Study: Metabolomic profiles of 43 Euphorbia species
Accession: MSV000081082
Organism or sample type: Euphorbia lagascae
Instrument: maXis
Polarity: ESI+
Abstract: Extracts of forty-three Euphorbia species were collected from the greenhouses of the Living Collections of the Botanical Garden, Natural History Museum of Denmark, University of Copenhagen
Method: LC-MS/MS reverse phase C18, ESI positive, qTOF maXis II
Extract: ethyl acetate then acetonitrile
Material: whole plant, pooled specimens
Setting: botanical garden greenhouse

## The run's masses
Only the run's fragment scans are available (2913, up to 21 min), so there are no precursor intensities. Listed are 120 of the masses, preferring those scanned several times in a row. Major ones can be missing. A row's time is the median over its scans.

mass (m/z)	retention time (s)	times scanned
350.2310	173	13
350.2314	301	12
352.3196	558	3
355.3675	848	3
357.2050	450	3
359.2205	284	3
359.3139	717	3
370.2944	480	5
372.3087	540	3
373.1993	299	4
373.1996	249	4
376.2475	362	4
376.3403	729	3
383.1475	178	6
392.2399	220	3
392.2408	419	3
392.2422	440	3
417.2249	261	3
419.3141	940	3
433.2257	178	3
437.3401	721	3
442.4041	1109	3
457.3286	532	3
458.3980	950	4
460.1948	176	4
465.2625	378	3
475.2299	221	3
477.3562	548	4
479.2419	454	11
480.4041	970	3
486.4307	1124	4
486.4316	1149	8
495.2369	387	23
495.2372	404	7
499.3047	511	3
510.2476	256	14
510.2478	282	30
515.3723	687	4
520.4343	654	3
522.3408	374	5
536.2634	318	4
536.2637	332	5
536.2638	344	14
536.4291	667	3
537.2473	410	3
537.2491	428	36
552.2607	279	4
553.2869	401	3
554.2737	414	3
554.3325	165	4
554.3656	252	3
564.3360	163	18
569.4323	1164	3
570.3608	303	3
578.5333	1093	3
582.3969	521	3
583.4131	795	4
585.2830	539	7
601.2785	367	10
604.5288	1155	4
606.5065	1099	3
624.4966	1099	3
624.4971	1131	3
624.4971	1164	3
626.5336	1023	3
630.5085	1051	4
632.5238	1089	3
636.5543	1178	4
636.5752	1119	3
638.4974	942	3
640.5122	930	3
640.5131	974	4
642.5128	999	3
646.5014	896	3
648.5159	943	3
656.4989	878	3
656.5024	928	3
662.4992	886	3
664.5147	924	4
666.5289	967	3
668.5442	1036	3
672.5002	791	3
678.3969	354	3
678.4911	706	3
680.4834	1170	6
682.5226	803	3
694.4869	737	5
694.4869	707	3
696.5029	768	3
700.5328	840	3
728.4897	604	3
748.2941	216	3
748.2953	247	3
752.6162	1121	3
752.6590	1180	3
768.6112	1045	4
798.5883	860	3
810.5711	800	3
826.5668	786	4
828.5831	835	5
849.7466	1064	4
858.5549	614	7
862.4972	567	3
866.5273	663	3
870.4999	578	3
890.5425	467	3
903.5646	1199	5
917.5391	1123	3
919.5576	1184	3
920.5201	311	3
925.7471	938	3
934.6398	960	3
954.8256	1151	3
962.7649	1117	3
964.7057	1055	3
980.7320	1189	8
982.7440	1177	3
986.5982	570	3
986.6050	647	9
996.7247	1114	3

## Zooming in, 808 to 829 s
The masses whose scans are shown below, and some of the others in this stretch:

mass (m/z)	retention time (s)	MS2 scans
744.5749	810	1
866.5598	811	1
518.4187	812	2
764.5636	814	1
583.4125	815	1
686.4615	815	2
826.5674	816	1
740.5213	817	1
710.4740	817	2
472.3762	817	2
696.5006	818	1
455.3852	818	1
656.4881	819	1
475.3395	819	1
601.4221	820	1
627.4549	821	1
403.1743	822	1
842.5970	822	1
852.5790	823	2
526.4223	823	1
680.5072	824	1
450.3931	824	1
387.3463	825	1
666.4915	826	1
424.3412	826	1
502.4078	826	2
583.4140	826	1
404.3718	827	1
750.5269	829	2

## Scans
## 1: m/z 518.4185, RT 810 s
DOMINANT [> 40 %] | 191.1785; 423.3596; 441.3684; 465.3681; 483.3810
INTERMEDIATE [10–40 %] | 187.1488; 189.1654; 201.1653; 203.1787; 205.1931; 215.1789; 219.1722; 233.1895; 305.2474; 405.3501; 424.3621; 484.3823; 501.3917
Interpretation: Composition C32H56NO4+; not identified further. (p = 1.00).
Annotated peaks: m/z 191.1785 C14H23+; m/z 203.1787 C15H23+; m/z 205.1931 C15H25+; m/z 215.1789 C16H23+; m/z 219.1722 C15H23O+; m/z 405.3501 C30H45+; m/z 423.3596 C30H47O+; m/z 441.3684 C30H49O2+ (C2H7NO2 lost); m/z 465.3681 C32H49O2+ (2 H2O + NH3 lost); m/z 483.3810 C32H51O3+ (H2O + NH3 lost); m/z 501.3917 C32H53O4+ (NH3 lost)

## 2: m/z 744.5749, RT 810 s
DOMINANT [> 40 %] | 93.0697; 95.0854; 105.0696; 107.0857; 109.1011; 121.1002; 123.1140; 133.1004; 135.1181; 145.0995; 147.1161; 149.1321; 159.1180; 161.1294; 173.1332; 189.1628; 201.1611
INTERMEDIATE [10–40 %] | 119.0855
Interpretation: Tentative composition C45H78NO7+. (p = 0.67).
Annotated peaks: m/z 93.0697 C7H9+; m/z 95.0854 C7H11+; m/z 105.0696 C8H9+; m/z 109.1011 C8H13+; m/z 119.0855 C9H11+; m/z 145.0995 C11H13+; m/z 189.1628 C14H21+; m/z 201.1611 C15H21+

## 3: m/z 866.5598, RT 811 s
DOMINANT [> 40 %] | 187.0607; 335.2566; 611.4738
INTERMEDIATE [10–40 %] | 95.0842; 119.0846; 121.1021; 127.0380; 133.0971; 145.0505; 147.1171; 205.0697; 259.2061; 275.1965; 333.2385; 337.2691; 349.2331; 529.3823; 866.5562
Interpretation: Fragments with one fitting formula: 127.0380 C6H7O3+, 119.0846 C9H11+, 95.0842 C7H11+. No formula scored well. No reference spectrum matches.

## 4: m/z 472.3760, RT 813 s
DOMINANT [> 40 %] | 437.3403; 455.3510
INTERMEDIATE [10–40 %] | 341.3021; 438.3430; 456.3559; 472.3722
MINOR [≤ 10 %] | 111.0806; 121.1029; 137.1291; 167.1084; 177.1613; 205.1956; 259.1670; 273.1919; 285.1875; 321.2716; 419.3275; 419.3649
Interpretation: C30H50NO3+; most likely C30H46O3 as [M+NH4]+. No structure assigned. (p = 0.93).
Annotated peaks: m/z 341.3021 C21H41O3+ (C9H9N lost); m/z 419.3275 C30H43O+ (2 H2O + NH3 lost); m/z 437.3403 C30H45O2+ (H2O + NH3 lost); m/z 455.3510 C30H47O3+ (NH3 lost); m/z 472.3722 C30H50NO3+ (precursor)

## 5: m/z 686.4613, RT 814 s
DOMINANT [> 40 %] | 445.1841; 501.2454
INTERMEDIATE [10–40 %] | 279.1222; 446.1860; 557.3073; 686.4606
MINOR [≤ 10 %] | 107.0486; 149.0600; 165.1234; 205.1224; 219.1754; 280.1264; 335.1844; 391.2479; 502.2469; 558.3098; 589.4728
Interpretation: Tentative composition C40H64NO8+. (p = 0.77).
Annotated peaks: m/z 279.1222 C18H17NO2+•; m/z 335.1844 C19H27O5+; m/z 445.1841 C24H29O8+; m/z 501.2454 C28H37O8+ (C12H27N lost); m/z 557.3073 C32H45O8+ (C8H19N lost); m/z 686.4606 C40H64NO8+ (precursor)

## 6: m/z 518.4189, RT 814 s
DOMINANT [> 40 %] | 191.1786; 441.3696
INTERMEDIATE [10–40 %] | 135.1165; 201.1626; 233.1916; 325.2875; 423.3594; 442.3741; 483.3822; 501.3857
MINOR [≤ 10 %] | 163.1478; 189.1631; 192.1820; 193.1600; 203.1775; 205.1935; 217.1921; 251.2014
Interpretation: C32H56NO4+; most likely C32H52O4 as [M+NH4]+. No structure assigned. (p = 0.96).
Annotated peaks: m/z 163.1478 C12H19+; m/z 189.1631 C14H21+; m/z 191.1786 C14H23+; m/z 201.1626 C15H21+; m/z 203.1775 C15H23+; m/z 205.1935 C15H25+; m/z 217.1921 C16H25+; m/z 325.2875 C24H37+ (C8H19NO4 lost); m/z 423.3594 C30H47O+; m/z 441.3696 C30H49O2+ (C2H7NO2 lost); m/z 483.3822 C32H51O3+ (H2O + NH3 lost)

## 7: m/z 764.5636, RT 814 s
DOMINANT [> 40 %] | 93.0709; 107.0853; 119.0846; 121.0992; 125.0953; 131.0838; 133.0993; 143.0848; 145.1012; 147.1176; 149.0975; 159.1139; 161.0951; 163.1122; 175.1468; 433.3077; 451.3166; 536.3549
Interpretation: Fragments with one fitting formula: 143.0848 C11H11+, 131.0838 C10H11+, 125.0953 C8H13O+, 119.0846 C9H11+, 107.0853 C8H11+. No formula scored well. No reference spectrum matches.

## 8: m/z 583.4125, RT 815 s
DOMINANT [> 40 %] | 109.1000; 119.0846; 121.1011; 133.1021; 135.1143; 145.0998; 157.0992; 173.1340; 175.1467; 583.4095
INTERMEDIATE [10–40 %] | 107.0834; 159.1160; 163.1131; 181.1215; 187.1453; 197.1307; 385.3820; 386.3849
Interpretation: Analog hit: Antheraxanthin | CC(C=CC=C(C)C=CC1=C(C)CC(O)CC1(C)C)=CC=CC=C(C)C=CC=C(C)C=CC12OC1(C)CC(O)CC2(C)C | [M+H]+ | delta -2.0157 | -H2. 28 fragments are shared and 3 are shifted. So [M+H]+ of C40H54O3. The link is tentative.
Annotated peaks: m/z 109.1000 C8H13+; m/z 119.0846 C9H11+; m/z 145.0998 C11H13+; m/z 157.0992 C12H13+; m/z 159.1160 C12H15+; m/z 175.1467 C13H19+; m/z 197.1307 C15H17+; m/z 583.4095 C40H55O3+ (precursor)

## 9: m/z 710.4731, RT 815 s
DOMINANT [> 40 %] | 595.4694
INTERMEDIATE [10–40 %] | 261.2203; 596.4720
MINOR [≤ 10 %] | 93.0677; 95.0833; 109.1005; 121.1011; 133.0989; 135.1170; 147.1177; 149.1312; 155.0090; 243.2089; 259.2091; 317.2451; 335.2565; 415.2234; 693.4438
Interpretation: Composition C39H69NO8P+; not identified further. (p = 0.92). Class: Glycerophospholipids.
Annotated peaks: m/z 243.2089 C18H27+; m/z 261.2203 C18H29O+; m/z 317.2451 C21H33O2+; m/z 335.2565 C21H35O3+; m/z 415.2234 C21H36O6P+; m/z 595.4694 C35H66NO4P+•; m/z 693.4438 C39H66O8P+ (NH3 lost)

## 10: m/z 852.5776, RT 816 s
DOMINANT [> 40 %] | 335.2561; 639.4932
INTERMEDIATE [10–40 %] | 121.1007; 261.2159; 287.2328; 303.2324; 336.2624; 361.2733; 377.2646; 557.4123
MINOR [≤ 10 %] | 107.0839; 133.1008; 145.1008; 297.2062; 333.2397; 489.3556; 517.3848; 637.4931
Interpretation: Fragments with one fitting formula: 145.1008 C11H13+, 107.0839 C8H11+. No formula scored well. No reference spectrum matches.

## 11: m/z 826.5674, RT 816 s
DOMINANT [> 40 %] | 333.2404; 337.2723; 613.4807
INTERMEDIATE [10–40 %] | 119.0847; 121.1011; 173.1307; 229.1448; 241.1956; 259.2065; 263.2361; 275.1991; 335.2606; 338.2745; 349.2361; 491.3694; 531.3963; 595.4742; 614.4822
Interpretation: Fragments with one fitting formula: 173.1307 C13H17+, 119.0847 C9H11+. No formula scored well. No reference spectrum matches.

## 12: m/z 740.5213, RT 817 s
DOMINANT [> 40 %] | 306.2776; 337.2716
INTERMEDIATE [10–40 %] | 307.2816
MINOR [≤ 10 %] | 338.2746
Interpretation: Likely LNAPE 18:2/N-18:2, CCCCCC=CCC=CCCCCCCCC(=O)NCCOP(=O)(O)OCC(O)COC(=O)CCCCCCCC=CCC=CCCCCC or a close isomer (C41H74NO8P, [M+H]+). (p = 0.74).
Annotated peaks: m/z 306.2776 C20H36NO+; m/z 337.2716 C21H37O3+

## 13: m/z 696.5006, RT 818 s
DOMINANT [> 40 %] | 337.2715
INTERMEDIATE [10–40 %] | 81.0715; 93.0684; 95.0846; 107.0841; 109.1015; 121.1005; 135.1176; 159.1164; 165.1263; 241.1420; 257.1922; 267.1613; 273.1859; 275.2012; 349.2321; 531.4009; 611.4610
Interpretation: Fragments with one fitting formula: 165.1263 C11H17O+, 159.1164 C12H15+, 107.0841 C8H11+, 95.0846 C7H11+, 93.0684 C7H9+. No formula scored well. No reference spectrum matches.

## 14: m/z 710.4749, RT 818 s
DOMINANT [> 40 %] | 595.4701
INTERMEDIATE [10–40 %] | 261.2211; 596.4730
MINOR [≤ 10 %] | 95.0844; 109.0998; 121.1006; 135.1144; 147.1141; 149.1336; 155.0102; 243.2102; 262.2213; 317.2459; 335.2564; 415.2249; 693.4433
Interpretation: Composition C39H69NO8P+; not identified further. (p = 0.92). Class: Glycerophospholipids.
Annotated peaks: m/z 243.2102 C18H27+; m/z 317.2459 C21H33O2+; m/z 335.2564 C21H35O3+; m/z 595.4701 C35H66NO4P+•; m/z 693.4433 C39H66O8P+ (NH3 lost)

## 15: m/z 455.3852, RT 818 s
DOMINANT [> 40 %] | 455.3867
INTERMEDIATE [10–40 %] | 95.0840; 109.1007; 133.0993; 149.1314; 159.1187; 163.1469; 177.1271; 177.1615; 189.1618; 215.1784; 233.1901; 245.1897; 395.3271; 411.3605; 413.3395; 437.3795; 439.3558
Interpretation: Tentative composition C31H51O2+. (p = 0.63).
Annotated peaks: m/z 95.0840 C7H11+; m/z 109.1007 C8H13+; m/z 163.1469 C12H19+; m/z 177.1615 C13H21+; m/z 189.1618 C14H21+; m/z 215.1784 C16H23+; m/z 395.3271 C28H43O+ (C3H8O lost); m/z 411.3605 C29H47O+ (C2H4O lost); m/z 413.3395 C28H45O2+ (C3H6 lost); m/z 439.3558 C30H47O2+ (CH4 lost); m/z 455.3867 C31H51O2+ (precursor)

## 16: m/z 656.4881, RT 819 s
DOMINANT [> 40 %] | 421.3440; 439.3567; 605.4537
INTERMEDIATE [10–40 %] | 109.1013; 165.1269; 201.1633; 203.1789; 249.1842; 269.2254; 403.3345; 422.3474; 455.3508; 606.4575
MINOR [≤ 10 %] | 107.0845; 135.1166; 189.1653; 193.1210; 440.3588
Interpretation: Tentative composition C40H66NO6+. This scan alone may not settle the call. (p = 0.55).
Annotated peaks: m/z 107.0845 C8H11+; m/z 109.1013 C8H13+; m/z 165.1269 C11H17O+; m/z 193.1210 C12H17O2+; m/z 201.1633 C15H21+; m/z 203.1789 C15H23+; m/z 249.1842 C16H25O2+; m/z 269.2254 C20H29+; m/z 403.3345 C30H43+; m/z 421.3440 C30H45O+; m/z 455.3508 C30H47O3+

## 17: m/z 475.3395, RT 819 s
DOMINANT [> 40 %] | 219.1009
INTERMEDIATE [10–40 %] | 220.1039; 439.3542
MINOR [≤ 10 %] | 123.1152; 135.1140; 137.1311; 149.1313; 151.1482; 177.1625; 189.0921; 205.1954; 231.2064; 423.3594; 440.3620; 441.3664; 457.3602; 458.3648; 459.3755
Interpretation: Tentative composition C29H47O5+. (p = 0.54).
Annotated peaks: m/z 123.1152 C9H15+; m/z 137.1311 C10H17+; m/z 177.1625 C13H21+; m/z 219.1009 C13H15O3+

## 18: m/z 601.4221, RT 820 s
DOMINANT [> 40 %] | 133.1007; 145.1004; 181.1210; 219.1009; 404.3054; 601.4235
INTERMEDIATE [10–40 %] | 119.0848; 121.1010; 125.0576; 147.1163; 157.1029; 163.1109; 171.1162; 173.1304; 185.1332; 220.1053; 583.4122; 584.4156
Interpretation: Composition C40H57O4+; not identified further. (p = 1.00). Class: Prenol lipids.
Annotated peaks: m/z 119.0848 C9H11+; m/z 145.1004 C11H13+; m/z 163.1109 C11H15O+; m/z 171.1162 C13H15+; m/z 173.1304 C13H17+; m/z 181.1210 C11H17O2+; m/z 219.1009 C13H15O3+; m/z 404.3054 C29H40O+•; m/z 583.4122 C40H55O3+ (H2O lost); m/z 584.4156 C40H56O3+•; m/z 601.4235 C40H57O4+ (precursor)

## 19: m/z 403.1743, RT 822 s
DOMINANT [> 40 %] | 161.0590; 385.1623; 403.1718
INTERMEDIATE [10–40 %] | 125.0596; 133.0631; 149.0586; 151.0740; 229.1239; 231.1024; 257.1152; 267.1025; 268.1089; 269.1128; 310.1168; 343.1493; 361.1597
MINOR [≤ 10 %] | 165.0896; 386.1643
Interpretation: C22H27O7+; most likely C22H26O7 as [M+H]+. No structure assigned. (p = 0.84).
Annotated peaks: m/z 125.0596 C7H9O2+; m/z 133.0631 C9H9O+; m/z 149.0586 C9H9O2+; m/z 151.0740 C9H11O2+; m/z 161.0590 C10H9O2+; m/z 165.0896 C10H13O2+; m/z 257.1152 C16H17O3+ (C6H10O4 lost); m/z 310.1168 C19H18O4+•; m/z 361.1597 C20H25O6+ (C2H2O lost); m/z 385.1623 C22H25O6+ (H2O lost); m/z 403.1718 C22H27O7+ (precursor)

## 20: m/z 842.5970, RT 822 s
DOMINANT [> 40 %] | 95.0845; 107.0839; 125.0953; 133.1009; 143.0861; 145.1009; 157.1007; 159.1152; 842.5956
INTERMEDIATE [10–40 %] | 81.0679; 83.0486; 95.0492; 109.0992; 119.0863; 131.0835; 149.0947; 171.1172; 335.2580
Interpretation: Fragments with one fitting formula: 159.1152 C12H15+, 157.1007 C12H13+, 145.1009 C11H13+, 125.0953 C8H13O+, 107.0839 C8H11+, 95.0845 C7H11+, 95.0492 C6H7O+, 83.0486 C5H7O+. No formula scored well. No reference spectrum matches.

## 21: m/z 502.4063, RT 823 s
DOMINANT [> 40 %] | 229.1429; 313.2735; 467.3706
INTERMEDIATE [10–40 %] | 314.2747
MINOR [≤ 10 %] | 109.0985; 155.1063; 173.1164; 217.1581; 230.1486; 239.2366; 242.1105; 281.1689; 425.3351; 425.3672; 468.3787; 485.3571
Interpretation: Tentative composition C28H56NO6+.
Annotated peaks: m/z 155.1063 C9H15O2+; m/z 173.1164 C9H17O3+; m/z 229.1429 C12H21O4+; m/z 467.3706 C28H51O5+ (H2O + NH3 lost)

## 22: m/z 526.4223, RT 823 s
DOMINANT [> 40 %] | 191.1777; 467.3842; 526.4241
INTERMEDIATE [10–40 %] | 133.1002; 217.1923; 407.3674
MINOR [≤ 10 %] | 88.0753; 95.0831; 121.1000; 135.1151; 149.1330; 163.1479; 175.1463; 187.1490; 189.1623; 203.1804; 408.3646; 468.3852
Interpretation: Tentative composition C34H56NO3+. (p = 0.81).
Annotated peaks: m/z 88.0753 C4H10NO+; m/z 175.1463 C13H19+; m/z 189.1623 C14H21+; m/z 191.1777 C14H23+; m/z 217.1923 C16H25+; m/z 467.3842 C32H51O2+ (C2H5NO lost); m/z 526.4241 C34H56NO3+ (precursor)

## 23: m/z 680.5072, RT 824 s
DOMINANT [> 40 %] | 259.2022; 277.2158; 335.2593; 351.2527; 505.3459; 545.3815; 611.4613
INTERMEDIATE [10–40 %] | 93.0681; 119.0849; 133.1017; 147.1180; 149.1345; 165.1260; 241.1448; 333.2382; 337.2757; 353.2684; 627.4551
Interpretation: Tentative composition C39H70NO8+. Another ion of the same compound would help confirm this. (p = 0.86).
Annotated peaks: m/z 119.0849 C9H11+; m/z 165.1260 C11H17O+; m/z 241.1448 C16H19NO+•; m/z 259.2022 C18H27O+; m/z 333.2382 C21H33O3+; m/z 335.2593 C24H33N+•; m/z 337.2757 C24H35N+•; m/z 351.2527 C24H33NO+•; m/z 353.2684 C24H35NO+•; m/z 505.3459 C30H49O6+ (C9H21NO2 lost); m/z 627.4551 C39H63O6+ (2 H2O + NH3 lost)

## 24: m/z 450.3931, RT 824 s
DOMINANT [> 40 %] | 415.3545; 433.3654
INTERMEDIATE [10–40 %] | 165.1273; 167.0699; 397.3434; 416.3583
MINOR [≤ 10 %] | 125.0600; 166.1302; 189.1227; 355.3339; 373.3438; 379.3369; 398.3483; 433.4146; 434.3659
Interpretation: C28H52NO3+; most likely C28H48O3 as [M+NH4]+. No structure assigned. (p = 0.97).
Annotated peaks: m/z 167.0699 C9H11O3+; m/z 373.3438 C26H45O+ (C2H7NO2 lost); m/z 397.3434 C28H45O+ (2 H2O + NH3 lost); m/z 415.3545 C28H47O2+ (H2O + NH3 lost); m/z 433.3654 C28H49O3+ (NH3 lost)

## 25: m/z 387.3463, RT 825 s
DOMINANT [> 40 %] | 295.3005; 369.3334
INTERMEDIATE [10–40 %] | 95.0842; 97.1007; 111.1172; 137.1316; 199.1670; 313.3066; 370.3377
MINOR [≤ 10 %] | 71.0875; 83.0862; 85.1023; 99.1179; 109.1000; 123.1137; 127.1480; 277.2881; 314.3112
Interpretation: Tentatively the lipid MG 20:0 (C23H46O4, [M+H]+). (p = 0.61).
Annotated peaks: m/z 95.0842 C7H11+; m/z 97.1007 C7H13+; m/z 109.1000 C8H13+; m/z 127.1480 C9H19+; m/z 137.1316 C10H17+; m/z 199.1670 C12H23O2+ (C11H24O2 lost); m/z 277.2881 C20H37+; m/z 313.3066 C20H41O2+ (C3H6O2 lost); m/z 369.3334 C23H45O3+ (H2O lost)

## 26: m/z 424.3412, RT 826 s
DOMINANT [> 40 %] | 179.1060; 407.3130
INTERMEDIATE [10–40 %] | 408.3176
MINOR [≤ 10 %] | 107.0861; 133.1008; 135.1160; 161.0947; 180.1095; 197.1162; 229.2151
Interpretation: Tentative composition C25H46NO4+. (p = 0.85).
Annotated peaks: m/z 161.0947 C11H13O+; m/z 179.1060 C11H15O2+; m/z 197.1162 C11H17O3+; m/z 407.3130 C25H43O4+ (NH3 lost)

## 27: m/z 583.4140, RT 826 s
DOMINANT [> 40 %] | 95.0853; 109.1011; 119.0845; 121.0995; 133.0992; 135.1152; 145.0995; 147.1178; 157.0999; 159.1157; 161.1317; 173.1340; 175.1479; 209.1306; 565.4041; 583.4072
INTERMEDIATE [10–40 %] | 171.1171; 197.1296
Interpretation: Composition C40H55O3+; not identified further. (p = 0.97). Class: Prenol lipids.
Annotated peaks: m/z 95.0853 C7H11+; m/z 109.1011 C8H13+; m/z 119.0845 C9H11+; m/z 145.0995 C11H13+; m/z 157.0999 C12H13+; m/z 159.1157 C12H15+; m/z 209.1306 C16H17+; m/z 583.4072 C40H55O3+ (precursor)

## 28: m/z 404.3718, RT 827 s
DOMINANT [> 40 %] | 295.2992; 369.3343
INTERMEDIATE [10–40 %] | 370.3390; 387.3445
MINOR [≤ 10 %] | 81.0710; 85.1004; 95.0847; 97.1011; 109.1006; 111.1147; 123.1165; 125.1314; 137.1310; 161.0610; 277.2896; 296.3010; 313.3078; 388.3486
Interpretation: Elutes with scan 25, and the two masses fit one molecule, C23H46O4, as [M+H]+ there and [M+NH4]+ here. Tentatively the lipid MG 20:0 (C23H46O4, [M+NH4]+). (p = 0.50).
Annotated peaks: m/z 95.0847 C7H11+; m/z 97.1011 C7H13+; m/z 109.1006 C8H13+; m/z 123.1165 C9H15+; m/z 137.1310 C10H17+; m/z 313.3078 C20H41O2+ (C3H9NO2 lost); m/z 369.3343 C23H45O3+ (H2O + NH3 lost); m/z 387.3445 C23H47O4+ (NH3 lost)

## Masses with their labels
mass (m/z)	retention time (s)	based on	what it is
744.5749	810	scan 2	tentatively C45H78NO7+
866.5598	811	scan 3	unknown
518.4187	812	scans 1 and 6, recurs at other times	probably C32H52O4 [M+NH4]+ (perhaps background, or a peak's tail)
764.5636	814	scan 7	unknown
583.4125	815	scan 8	probably C40H54O3 [M+H]+
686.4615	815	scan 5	tentatively C40H64NO8+
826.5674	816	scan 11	unknown
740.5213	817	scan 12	likely LNAPE 18:2/N-18:2 or an isomer, C41H74NO8P [M+H]+
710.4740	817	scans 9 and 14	C39H69NO8P+
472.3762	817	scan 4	probably C30H46O3 [M+NH4]+
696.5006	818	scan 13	unknown
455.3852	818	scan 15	tentatively C31H51O2+
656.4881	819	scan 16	tentatively C40H66NO6+
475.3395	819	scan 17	tentatively C29H47O5+
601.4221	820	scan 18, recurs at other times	C40H57O4+ (perhaps background, or a peak's tail)
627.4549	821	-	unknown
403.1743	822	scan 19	probably C22H26O7 [M+H]+
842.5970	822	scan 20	unknown
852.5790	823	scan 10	unknown
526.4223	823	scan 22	tentatively C34H56NO3+
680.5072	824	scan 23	tentatively C39H70NO8+
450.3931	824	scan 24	probably C28H48O3 [M+NH4]+
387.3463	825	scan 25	tentatively MG 20:0, C23H46O4 [M+H]+
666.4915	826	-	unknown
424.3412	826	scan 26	tentatively C25H46NO4+
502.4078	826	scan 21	tentatively C28H56NO6+
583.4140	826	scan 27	C40H55O3+
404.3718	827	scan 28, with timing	probably [M+NH4]+ of the molecule that gives 387.3463 (tentatively MG 20:0)
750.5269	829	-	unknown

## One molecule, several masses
- At 825 s, 2 masses probably come from one molecule, tentatively MG 20:0 (C23H46O4): 387.3463 [M+H]+ and 404.3718 [M+NH4]+.